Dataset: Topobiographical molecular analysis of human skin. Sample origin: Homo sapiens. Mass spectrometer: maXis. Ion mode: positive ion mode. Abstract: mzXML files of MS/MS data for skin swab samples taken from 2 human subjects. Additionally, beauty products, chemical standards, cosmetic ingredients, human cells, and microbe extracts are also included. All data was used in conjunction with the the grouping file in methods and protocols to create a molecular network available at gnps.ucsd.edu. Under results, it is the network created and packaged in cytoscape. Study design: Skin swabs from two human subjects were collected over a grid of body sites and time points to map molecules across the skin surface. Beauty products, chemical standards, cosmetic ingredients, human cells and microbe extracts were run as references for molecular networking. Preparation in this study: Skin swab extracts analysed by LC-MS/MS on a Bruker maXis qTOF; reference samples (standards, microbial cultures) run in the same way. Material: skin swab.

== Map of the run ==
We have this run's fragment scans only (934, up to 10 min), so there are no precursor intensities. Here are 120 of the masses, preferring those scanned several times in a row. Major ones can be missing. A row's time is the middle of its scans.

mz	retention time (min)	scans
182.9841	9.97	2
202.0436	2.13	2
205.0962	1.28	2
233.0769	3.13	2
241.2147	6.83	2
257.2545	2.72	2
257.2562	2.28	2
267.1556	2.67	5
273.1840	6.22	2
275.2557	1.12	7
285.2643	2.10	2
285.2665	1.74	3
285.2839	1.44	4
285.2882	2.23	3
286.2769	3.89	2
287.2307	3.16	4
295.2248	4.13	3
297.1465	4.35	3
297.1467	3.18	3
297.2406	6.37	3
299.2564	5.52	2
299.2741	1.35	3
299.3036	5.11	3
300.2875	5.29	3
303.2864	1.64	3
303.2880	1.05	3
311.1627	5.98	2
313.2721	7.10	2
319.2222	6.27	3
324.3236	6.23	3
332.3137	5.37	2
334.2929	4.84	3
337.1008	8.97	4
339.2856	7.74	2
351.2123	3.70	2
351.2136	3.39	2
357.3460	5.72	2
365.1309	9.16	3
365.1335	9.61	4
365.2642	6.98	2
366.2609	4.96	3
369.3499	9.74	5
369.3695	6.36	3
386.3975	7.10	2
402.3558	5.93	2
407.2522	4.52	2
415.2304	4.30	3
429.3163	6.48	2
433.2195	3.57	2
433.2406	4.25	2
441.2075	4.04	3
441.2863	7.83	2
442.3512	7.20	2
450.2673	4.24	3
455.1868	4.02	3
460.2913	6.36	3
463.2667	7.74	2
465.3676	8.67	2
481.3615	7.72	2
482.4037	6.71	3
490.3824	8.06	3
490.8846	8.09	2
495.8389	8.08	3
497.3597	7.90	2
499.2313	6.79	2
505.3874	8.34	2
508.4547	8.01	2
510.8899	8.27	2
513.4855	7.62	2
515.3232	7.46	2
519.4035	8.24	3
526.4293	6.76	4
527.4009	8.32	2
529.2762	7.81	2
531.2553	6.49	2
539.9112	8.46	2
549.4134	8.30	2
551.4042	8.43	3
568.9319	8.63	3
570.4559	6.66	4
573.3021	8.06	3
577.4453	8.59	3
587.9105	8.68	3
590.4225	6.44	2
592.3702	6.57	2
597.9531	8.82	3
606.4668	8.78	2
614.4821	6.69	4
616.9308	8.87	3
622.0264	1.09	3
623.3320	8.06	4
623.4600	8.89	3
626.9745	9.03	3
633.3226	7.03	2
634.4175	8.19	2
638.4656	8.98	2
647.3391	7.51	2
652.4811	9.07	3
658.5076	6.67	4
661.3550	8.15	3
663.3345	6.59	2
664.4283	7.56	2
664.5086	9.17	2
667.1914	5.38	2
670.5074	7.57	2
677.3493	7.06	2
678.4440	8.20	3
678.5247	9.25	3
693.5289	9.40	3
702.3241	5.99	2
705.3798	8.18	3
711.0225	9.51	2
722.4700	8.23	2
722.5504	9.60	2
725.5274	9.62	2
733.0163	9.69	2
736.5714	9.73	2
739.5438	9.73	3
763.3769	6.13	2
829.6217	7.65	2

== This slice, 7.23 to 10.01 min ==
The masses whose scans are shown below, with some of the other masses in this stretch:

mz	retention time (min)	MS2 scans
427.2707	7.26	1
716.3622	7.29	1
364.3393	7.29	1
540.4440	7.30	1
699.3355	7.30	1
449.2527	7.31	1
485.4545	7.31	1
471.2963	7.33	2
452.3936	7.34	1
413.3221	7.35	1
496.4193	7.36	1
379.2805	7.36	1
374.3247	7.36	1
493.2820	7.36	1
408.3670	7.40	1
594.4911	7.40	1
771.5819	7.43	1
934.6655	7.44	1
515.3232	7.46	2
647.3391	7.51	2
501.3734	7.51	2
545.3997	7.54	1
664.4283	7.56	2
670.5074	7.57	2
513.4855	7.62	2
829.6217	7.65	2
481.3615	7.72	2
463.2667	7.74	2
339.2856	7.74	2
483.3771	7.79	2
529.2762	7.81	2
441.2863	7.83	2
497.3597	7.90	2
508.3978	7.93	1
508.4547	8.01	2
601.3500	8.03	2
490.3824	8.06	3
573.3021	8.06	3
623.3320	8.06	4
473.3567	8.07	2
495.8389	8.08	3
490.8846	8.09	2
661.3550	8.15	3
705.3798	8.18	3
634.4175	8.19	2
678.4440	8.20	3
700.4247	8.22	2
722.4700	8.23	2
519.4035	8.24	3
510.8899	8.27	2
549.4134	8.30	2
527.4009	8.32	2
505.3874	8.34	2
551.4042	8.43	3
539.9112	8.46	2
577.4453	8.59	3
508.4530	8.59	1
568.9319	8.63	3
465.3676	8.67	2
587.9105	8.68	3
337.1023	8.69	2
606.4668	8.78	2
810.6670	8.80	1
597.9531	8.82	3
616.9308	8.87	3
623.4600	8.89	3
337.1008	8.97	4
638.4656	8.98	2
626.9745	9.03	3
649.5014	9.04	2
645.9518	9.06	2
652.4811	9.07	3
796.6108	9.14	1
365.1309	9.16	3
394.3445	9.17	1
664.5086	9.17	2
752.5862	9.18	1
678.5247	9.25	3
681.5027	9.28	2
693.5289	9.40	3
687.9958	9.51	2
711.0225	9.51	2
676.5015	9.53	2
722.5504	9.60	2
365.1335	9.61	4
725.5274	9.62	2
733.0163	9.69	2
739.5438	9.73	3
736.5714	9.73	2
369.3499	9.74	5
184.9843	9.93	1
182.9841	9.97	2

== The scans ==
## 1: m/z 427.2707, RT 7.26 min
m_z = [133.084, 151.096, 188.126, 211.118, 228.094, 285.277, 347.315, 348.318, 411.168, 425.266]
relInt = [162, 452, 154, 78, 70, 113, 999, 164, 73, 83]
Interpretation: Likely 2-[2-(2-tetradecoxyethoxy)ethoxy]ethyl hydrogen sulfate, CCCCCCCCCCCCCCOCCOCCOCCOS(=O)(=O)O or a close isomer (C20H42O7S, [M+H]+). Estimated probability 0.71.
Peak assignments:
347.315 C20H43O4+ (SO3 lost)
285.277 C18H37O2+ (C2H6O5S lost)
211.118 C8H19O6+
151.096 C6H15O4+
133.084 C6H13O3+

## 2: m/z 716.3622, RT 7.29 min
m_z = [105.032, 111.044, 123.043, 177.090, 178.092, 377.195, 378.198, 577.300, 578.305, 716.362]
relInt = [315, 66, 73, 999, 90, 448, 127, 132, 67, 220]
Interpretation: Ion formula probably C38H54NO12+. Another ion of the same compound would help confirm this. Estimated probability 0.72.
Peak assignments:
716.362 precursor
578.305 C34H44NO7+ (C4H10O5 lost)
577.300 C31H45O10+ (C7H9NO2 lost)
377.195 C21H29O6+
177.090 C11H13O2+
123.043 C7H7O2+
111.044 C6H7O2+
105.032 C7H5O+

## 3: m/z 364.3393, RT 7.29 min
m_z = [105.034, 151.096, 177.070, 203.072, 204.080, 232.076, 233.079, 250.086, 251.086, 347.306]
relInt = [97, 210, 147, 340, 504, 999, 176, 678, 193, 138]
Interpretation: Ion formula probably C20H46NO4+. This scan alone may not settle the call. Some main peaks are unassigned, so the spectrum may be mixed.

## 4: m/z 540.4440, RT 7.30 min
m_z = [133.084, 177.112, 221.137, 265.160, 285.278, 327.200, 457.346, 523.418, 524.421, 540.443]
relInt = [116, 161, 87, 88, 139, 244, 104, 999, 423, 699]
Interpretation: [M+NH4]+ of C28H58O8; a weak lead is CCCCCCCCCCCCCCOCCOCCOCCOCCOCCOCCOCCO or something close to it. Estimated probability 0.59.
Peak assignments:
540.443 precursor
523.418 C28H59O8+ (NH3 lost)
327.200 C14H31O8+
285.278 C18H37O2+

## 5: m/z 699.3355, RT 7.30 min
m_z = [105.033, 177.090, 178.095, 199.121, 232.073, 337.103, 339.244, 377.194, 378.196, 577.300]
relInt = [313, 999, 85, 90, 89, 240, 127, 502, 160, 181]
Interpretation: Likely formula C38H50O12 ([M+H]+, ion C38H51O12+). Another ion of the same compound would help confirm this. Estimated probability 0.72.
Peak assignments:
577.300 C31H45O10+ (C7H6O2 lost)
377.194 C21H29O6+
177.090 C11H13O2+
105.033 C7H5O+

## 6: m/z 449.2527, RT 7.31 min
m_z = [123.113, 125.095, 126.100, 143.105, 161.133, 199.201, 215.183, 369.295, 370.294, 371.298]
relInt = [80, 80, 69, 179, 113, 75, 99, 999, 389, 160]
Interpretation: Elutes with scan 1, and together they fit one molecule, C20H42O7S, as [M+H]+ there and [M+Na]+ here. So this ion is probably C20H42NaO7S+.
Peak assignments:
369.295 C20H42NaO4+ (SO3 lost)
215.183 C13H27S+
143.105 C8H15O2+

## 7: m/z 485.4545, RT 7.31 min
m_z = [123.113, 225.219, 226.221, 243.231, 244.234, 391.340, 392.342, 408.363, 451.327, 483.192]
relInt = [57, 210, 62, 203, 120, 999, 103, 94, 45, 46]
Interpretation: Ion formula probably C30H61O4+. This scan alone may not settle the call. Some main peaks are unassigned, so the spectrum may be mixed.

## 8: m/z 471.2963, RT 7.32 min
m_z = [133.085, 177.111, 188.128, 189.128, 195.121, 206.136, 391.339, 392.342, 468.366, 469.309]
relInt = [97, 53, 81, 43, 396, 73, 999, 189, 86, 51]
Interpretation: [M+H]+ of C22H46O8S; a weak lead is CCCCCCCCCCCCCCOCCOCCOCCOCCOS(=O)(=O)O or something close to it. Estimated probability 0.67.
Peak assignments:
391.339 C22H47O5+ (SO3 lost)
177.111 C8H17O4+
133.085 C6H13O3+

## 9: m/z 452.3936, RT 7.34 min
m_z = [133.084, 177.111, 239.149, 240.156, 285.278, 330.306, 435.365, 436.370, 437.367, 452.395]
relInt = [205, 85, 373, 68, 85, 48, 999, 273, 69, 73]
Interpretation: [M+NH4]+ of C24H50O6; a weak lead is CCCCCCCCCCCCCCOCCOCCOCCOCCOCCO or something close to it. Estimated probability 0.50.
Peak assignments:
452.395 precursor
435.365 C24H51O6+ (NH3 lost)
239.149 C10H23O6+

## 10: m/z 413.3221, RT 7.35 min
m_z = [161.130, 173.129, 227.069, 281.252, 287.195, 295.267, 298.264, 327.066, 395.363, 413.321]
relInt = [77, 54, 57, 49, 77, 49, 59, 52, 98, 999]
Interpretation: Ion formula probably C22H46NaO5+. Another ion of the same compound would help confirm this.

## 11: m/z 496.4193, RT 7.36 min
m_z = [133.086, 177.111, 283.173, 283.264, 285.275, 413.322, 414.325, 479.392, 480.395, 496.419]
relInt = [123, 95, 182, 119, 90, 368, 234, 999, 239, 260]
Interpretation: Ion formula probably C26H58NO7+. Another ion of the same compound would help confirm this. Estimated probability 0.77.
Peak assignments:
496.419 precursor
479.392 C26H55O7+ (NH3 lost)
283.173 C12H27O7+

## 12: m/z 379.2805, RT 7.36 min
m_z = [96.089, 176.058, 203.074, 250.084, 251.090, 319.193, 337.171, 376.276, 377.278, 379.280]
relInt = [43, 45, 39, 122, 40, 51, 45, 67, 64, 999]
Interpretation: Composition C21H40NaO4+; not identified further. Another ion of the same compound would help confirm this.

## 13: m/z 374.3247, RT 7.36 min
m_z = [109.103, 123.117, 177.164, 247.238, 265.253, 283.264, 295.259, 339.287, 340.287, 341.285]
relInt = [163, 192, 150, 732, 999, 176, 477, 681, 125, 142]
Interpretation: Ion formula probably C21H44NO4+. Estimated probability 0.57.
Peak assignments:
339.287 C21H39O3+ (H2O + NH3 lost)
295.259 C19H35O2+
283.264 C18H35O2+ (C3H9NO2 lost)
265.253 C18H33O+
247.238 C18H31+
177.164 C13H21+
123.117 C9H15+

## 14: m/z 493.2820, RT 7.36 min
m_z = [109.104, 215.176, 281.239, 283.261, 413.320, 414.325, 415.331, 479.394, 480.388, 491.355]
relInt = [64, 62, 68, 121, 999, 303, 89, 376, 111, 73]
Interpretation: Appears at about the same time as scan 8, and the two masses fit one molecule, C22H46O8S, as [M+H]+ there and [M+Na]+ here. [M+Na]+ of C22H46O8S; a weak lead is CCCCCCCCCCCCCCOCCOCCOCCOCCOS(=O)(=O)O or something close to it. This scan alone may not settle the call. Estimated probability 0.55.
Peak assignments:
413.320 C22H46NaO5+ (SO3 lost)
283.261 C18H35O2+

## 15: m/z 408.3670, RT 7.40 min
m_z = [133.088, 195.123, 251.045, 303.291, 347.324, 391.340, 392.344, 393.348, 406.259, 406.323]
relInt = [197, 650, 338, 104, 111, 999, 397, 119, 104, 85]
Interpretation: Ion formula probably C22H50NO5+. Another ion of the same compound would help confirm this. Estimated probability 0.88.
Peak assignments:
391.340 C22H47O5+ (NH3 lost)
195.123 C8H19O5+

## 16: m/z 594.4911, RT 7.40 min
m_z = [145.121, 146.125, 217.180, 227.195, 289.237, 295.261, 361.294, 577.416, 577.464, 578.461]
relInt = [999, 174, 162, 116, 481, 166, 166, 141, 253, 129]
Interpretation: Likely formula C32H64O8 ([M+NH4]+, ion C32H68NO8+). This scan alone may not settle the call. Estimated probability 0.81.
Peak assignments:
578.461 C31H64NO8+ (CH4 lost)
577.464 C32H65O8+ (NH3 lost)
361.294 C20H41O5+
295.261 C19H35O2+
289.237 C16H33O4+
217.180 C12H25O3+
145.121 C8H17O2+
Candidates for C32H64O8 [M+NH4]+, with the chance of each:
1,6,11,16,21,26,31,36-octaoxacyclotetracontane, C1CCOCCCCOCCCCOCCCCOCCCCOCCCCOCCCCOCCCCOC1, p=0.31
other, p=0.69

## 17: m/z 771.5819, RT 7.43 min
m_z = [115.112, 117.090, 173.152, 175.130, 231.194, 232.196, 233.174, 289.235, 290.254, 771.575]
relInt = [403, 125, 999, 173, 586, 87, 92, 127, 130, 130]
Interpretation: Ion formula probably C40H83O13+. Estimated probability 0.54.
Peak assignments:
771.575 precursor
289.235 C16H33O4+
233.174 C12H25O4+
231.194 C13H27O3+
175.130 C9H19O3+
173.152 C10H21O2+
117.090 C6H13O2+
115.112 C7H15O+
Candidates for C40H82O13 [M+H]+, with the chance of each:
CCCCOCC(C)OCC(C)OCC(C)OCC(C)OCC(C)OCC(C)OCC(C)OCC(C)OCC(C)OCC(C)OCC(C)OCC(C)O, p=0.20
CCCCOCCCOCCCOCCCOCCCOCCCOCCCOCCCOCCCOCCCOCCCOCCCOCCCO, p=0.16
CCCCOC(C)COC(C)COC(C)COC(C)COC(C)COC(C)COC(C)COC(C)COC(C)COC(C)COC(C)COC(C)CO, p=0.14
other, p=0.50

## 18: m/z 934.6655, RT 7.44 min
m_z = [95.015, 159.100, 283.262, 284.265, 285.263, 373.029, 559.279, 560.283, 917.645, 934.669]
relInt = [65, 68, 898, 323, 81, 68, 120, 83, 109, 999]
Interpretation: Ion formula probably C50H97NO12P+. This scan alone may not settle the call. Estimated probability 0.72.
Peak assignments:
934.669 precursor
917.645 C50H94O12P+ (NH3 lost)
560.283 C23H47NO12P+
559.279 C24H48O12P+
283.262 C18H35O2+
159.100 C8H15O3+
Candidates for C50H93O12P [M+NH4]+, with the chance of each:
CCCCCCCC=CCCCCCCCCCCC=CCCCCC(=O)OC(COC(=O)CCCCC=CCCCCCCCCC)COP(=O)(O)OC(CO)C(O)C(O)CO, p=0.09
CCCCCCCC=CCCCCCCCCCCC=CCCCCC(=O)OCC(COP(=O)(O)OC(CO)C(O)C(O)CO)OC(=O)CCCCC=CCCCCCCCCC, p=0.04
other, p=0.87

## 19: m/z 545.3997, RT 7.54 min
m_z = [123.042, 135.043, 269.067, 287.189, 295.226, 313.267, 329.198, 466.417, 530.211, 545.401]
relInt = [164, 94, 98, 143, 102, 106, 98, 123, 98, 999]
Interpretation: Ion formula probably C28H58NaO8+. Another ion of the same compound would help confirm this.

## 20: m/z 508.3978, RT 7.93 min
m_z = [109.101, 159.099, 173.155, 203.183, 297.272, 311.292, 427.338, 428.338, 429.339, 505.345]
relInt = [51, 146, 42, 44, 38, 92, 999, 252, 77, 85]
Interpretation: Ion formula probably C30H54NO5+. This scan alone may not settle the call. Estimated probability 0.77.
Peak assignments:
429.339 C28H45O3+
428.338 C24H46NO5+ (C6H8 lost)
427.338 C25H47O5+ (C5H7N lost)
311.292 C20H39O2+ (C10H15NO3 lost)
159.099 C8H15O3+
109.101 C8H13+

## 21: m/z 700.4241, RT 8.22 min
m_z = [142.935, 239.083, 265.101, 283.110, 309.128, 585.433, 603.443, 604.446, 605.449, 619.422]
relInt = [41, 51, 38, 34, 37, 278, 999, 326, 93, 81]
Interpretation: Ion formula probably C31H67NNaO12S+. Another ion of the same compound would help confirm this. Estimated probability 0.82.
Peak assignments:
603.443 C31H64NaO9+ (H3NO3S lost)

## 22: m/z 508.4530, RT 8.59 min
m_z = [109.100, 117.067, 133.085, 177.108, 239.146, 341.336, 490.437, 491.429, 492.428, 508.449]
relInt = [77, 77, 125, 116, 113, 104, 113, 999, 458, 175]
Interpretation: Ion formula probably C28H62NO6+. This scan alone may not settle the call. Estimated probability 0.86.
Peak assignments:
508.449 precursor
492.428 C27H58NO6+ (CH4 lost)
491.429 C28H59O6+ (NH3 lost)
239.146 C10H23O6+
117.067 C9H9+
109.100 C8H13+

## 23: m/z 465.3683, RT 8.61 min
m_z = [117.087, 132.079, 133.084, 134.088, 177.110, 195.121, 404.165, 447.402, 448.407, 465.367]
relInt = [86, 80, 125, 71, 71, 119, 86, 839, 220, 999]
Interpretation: Ion formula probably C30H50NaO2+. Another ion of the same compound would help confirm this. Some main peaks are unassigned, so the spectrum may be mixed.

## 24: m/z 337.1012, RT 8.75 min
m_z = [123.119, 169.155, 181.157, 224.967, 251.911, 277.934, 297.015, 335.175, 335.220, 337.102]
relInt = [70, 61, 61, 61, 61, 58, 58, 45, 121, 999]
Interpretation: Ion formula probably C18H18NaO5+. Another ion of the same compound would help confirm this.

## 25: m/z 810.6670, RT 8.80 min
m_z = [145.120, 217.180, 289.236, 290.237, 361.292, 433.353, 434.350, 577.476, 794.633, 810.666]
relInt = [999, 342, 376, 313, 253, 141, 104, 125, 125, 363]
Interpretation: Ion formula probably C44H92NO11+. Estimated probability 0.58.
Peak assignments:
810.666 precursor
794.633 C43H88NO11+ (CH4 lost)
433.353 C24H49O6+
361.292 C20H41O5+
289.236 C16H33O4+
217.180 C12H25O3+
145.120 C8H17O2+
Candidates for C44H88O11 [M+NH4]+, with the chance of each:
C1CCOCCCCOCCCCOCCCCOCCCCOCCCCOCCCCOCCCCOCCCCOCCCCOCCCCOC1, p=0.44
other, p=0.56

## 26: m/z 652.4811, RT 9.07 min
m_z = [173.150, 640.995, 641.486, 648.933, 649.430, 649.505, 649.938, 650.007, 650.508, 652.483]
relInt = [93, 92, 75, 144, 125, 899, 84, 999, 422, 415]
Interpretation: Ion formula probably C35H67NNaO8+. Another ion of the same compound would help confirm this. Some main peaks are unassigned, so the spectrum may be mixed.

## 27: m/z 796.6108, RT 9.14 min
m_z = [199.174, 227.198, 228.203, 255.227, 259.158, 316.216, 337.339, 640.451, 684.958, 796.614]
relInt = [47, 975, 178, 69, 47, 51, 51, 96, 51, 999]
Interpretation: [M+NH4]+ of C42H82O12; a weak lead is CCCCCCCCCCCC(=O)OCCOCCOCCOCCOCCOCCOCCOCCOCCOC(=O)CCCCCCCCCCC or something close to it. This scan alone may not settle the call. Estimated probability 0.52.
Peak assignments:
796.614 precursor
255.227 C16H31O2+
227.198 C14H27O2+

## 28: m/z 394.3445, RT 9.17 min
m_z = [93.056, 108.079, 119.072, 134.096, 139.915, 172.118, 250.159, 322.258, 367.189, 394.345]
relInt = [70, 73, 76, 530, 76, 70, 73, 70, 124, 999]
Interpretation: Ion formula probably C28H44N+.

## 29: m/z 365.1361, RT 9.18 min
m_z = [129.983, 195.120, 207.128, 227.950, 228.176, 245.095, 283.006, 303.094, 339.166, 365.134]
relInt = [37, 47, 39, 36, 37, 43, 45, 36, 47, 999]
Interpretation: Composition C20H22NaO5+; not identified further. Another ion of the same compound would help confirm this.

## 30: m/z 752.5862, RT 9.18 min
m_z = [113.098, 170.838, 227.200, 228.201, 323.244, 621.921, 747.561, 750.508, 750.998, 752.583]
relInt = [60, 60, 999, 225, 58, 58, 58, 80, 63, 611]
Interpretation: Likely CCCCCCCCCCCC(=O)OCCOCCOCCOCCOCCOCCOCCOCCOC(=O)CCCCCCCCCCC or a close isomer (C40H78O11, [M+NH4]+). This scan alone may not settle the call. Estimated probability 0.73.
Peak assignments:
752.583 precursor
227.200 C14H27O2+

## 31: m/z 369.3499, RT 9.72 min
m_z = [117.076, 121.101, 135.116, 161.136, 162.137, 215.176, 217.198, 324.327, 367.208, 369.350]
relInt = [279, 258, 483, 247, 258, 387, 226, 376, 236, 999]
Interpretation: Ion formula probably C27H45+. This scan alone may not settle the call.

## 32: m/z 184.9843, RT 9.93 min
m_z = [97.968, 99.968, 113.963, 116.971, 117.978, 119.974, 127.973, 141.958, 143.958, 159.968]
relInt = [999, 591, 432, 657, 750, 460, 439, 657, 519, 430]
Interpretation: Reads as inorganic or metal-containing ion. This scan alone may not settle the call. Estimated probability 0.75.

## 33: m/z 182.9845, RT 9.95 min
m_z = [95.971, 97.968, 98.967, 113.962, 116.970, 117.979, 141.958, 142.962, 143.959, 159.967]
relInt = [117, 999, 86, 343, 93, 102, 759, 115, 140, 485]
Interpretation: Reads as inorganic or metal-containing ion. Estimated probability 0.80.

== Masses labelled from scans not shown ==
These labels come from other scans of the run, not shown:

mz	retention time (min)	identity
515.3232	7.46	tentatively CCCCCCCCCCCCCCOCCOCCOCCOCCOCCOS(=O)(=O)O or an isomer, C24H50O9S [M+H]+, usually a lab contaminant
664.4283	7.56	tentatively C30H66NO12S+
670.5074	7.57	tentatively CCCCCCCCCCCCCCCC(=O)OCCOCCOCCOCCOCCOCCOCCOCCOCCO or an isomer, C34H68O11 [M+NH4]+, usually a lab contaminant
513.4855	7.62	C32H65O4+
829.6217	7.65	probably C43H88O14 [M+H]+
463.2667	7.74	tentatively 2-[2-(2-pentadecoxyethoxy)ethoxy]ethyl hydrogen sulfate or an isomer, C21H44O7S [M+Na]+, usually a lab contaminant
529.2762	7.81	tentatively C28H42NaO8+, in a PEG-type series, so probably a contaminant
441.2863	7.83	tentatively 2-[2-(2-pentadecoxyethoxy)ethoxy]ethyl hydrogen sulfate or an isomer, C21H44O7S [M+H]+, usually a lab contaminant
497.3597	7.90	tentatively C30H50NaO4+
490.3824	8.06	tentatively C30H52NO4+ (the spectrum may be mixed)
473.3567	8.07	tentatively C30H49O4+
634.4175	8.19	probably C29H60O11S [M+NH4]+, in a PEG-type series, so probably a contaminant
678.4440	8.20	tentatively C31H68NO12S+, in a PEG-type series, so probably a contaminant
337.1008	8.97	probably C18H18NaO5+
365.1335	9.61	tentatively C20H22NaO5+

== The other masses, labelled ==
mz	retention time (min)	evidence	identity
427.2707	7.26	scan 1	likely 2-[2-(2-tetradecoxyethoxy)ethoxy]ethyl hydrogen sulfate or an isomer, C20H42O7S [M+H]+, usually a lab contaminant
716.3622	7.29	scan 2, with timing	probably [M+NH4]+ of the molecule that gives 699.3355 (C38H50O12)
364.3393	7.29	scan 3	tentatively C20H46NO4+ (the spectrum may be mixed), in a PEG-type series, so probably a contaminant
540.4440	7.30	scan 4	tentatively CCCCCCCCCCCCCCOCCOCCOCCOCCOCCOCCOCCO or an isomer, C28H58O8 [M+NH4]+, usually a lab contaminant
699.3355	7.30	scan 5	probably C38H50O12 [M+H]+
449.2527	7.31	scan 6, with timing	probably [M+Na]+ of the molecule that gives 427.2707 (C20H42O7S), usually a lab contaminant
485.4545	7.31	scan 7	tentatively C30H61O4+ (the spectrum may be mixed)
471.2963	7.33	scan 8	tentatively CCCCCCCCCCCCCCOCCOCCOCCOCCOS(=O)(=O)O or an isomer, C22H46O8S [M+H]+, usually a lab contaminant
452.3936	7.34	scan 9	tentatively CCCCCCCCCCCCCCOCCOCCOCCOCCOCCO or an isomer, C24H50O6 [M+NH4]+, usually a lab contaminant
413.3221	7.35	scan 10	tentatively C22H46NaO5+
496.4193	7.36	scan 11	tentatively C26H58NO7+, in a PEG-type series, so probably a contaminant
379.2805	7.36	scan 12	probably C21H40NaO4+
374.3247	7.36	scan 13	tentatively C21H44NO4+
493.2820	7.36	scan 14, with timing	probably [M+Na]+ of the molecule that gives 471.2963 (tentatively CCCCCCCCCCCCCCOCCOCCOCCOCCOS(=O)(=O)O or an isomer), usually a lab contaminant
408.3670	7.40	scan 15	tentatively C22H50NO5+, in a PEG-type series, so probably a contaminant
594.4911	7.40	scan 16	probably C32H64O8 [M+NH4]+
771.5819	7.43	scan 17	tentatively C40H83O13+
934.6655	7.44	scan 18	tentatively C50H97NO12P+
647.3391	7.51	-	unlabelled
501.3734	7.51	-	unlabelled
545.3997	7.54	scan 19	tentatively C28H58NaO8+
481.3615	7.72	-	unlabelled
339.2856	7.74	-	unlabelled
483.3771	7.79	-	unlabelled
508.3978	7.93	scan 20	tentatively C30H54NO5+
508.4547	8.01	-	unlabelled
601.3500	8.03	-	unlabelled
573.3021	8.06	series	likely a PEG-type polymer or detergent, one of a series with steps of C2H4O
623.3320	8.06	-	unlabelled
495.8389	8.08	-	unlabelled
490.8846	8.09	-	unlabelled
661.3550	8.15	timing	probably [M+2Na-H]+ of the molecule that gives 634.4175 (C29H60O11S), in a PEG-type series, so probably a contaminant
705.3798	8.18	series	likely a PEG-type polymer or detergent, one of a series with steps of C2H4O
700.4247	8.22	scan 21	tentatively C31H67NNaO12S+
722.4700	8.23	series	likely a PEG-type polymer or detergent, one of a series with steps of C2H4O
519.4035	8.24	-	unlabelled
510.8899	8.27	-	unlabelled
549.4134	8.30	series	likely a PEG-type polymer or detergent, one of a series with steps of C2H4O
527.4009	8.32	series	likely a PEG-type polymer or detergent, one of a series with steps of C2H4O
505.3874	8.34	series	likely a PEG-type polymer or detergent, one of a series with steps of C2H4O
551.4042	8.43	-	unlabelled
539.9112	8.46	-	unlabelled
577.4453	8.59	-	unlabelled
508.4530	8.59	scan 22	tentatively C28H62NO6+
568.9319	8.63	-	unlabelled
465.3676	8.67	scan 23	tentatively C30H50NaO2+ (the spectrum may be mixed)
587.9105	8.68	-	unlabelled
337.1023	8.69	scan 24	tentatively C18H18NaO5+
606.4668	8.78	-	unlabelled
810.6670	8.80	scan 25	tentatively C44H92NO11+
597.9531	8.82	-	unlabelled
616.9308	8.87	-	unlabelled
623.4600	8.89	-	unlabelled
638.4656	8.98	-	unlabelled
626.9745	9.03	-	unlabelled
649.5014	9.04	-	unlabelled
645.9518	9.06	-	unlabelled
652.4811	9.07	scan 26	tentatively C35H67NNaO8+ (the spectrum may be mixed)
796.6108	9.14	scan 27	tentatively CCCCCCCCCCCC(=O)OCCOCCOCCOCCOCCOCCOCCOCCOCCOC(=O)CCCCCCCCCCC or an isomer, C42H82O12 [M+NH4]+, usually a lab contaminant
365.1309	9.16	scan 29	probably C20H22NaO5+
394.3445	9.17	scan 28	tentatively C28H44N+
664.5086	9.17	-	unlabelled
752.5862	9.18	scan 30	likely CCCCCCCCCCCC(=O)OCCOCCOCCOCCOCCOCCOCCOCCOC(=O)CCCCCCCCCCC or an isomer, C40H78O11 [M+NH4]+, usually a lab contaminant
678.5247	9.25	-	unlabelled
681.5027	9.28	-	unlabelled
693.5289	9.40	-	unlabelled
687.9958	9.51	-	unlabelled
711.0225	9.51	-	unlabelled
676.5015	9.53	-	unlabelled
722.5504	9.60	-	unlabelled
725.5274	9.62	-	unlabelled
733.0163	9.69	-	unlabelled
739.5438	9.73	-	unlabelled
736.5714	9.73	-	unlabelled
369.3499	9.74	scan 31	tentatively C27H45+
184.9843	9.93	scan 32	probably an inorganic or metal-containing ion
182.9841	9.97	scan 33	probably an inorganic or metal-containing ion

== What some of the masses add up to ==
- At 7.26 min, 2 masses probably come from one molecule, likely 2-[2-(2-tetradecoxyethoxy)ethoxy]ethyl hydrogen sulfate or an isomer (C20H42O7S), usually a lab contaminant: 427.2707 [M+H]+ and 449.2527 [M+Na]+.
- At 7.30 min, 2 masses probably come from one molecule, C38H50O12: 699.3355 [M+H]+ and 716.3622 [M+NH4]+.
- At 7.33 min, 2 masses probably come from one molecule, tentatively CCCCCCCCCCCCCCOCCOCCOCCOCCOS(=O)(=O)O or an isomer (C22H46O8S), usually a lab contaminant: 471.2963 [M+H]+ and 493.2820 [M+Na]+.
- At 8.19 min, 2 masses probably come from one molecule, C29H60O11S, in a PEG-type series, so probably a contaminant: 634.4175 [M+NH4]+ and 661.3550 [M+2Na-H]+.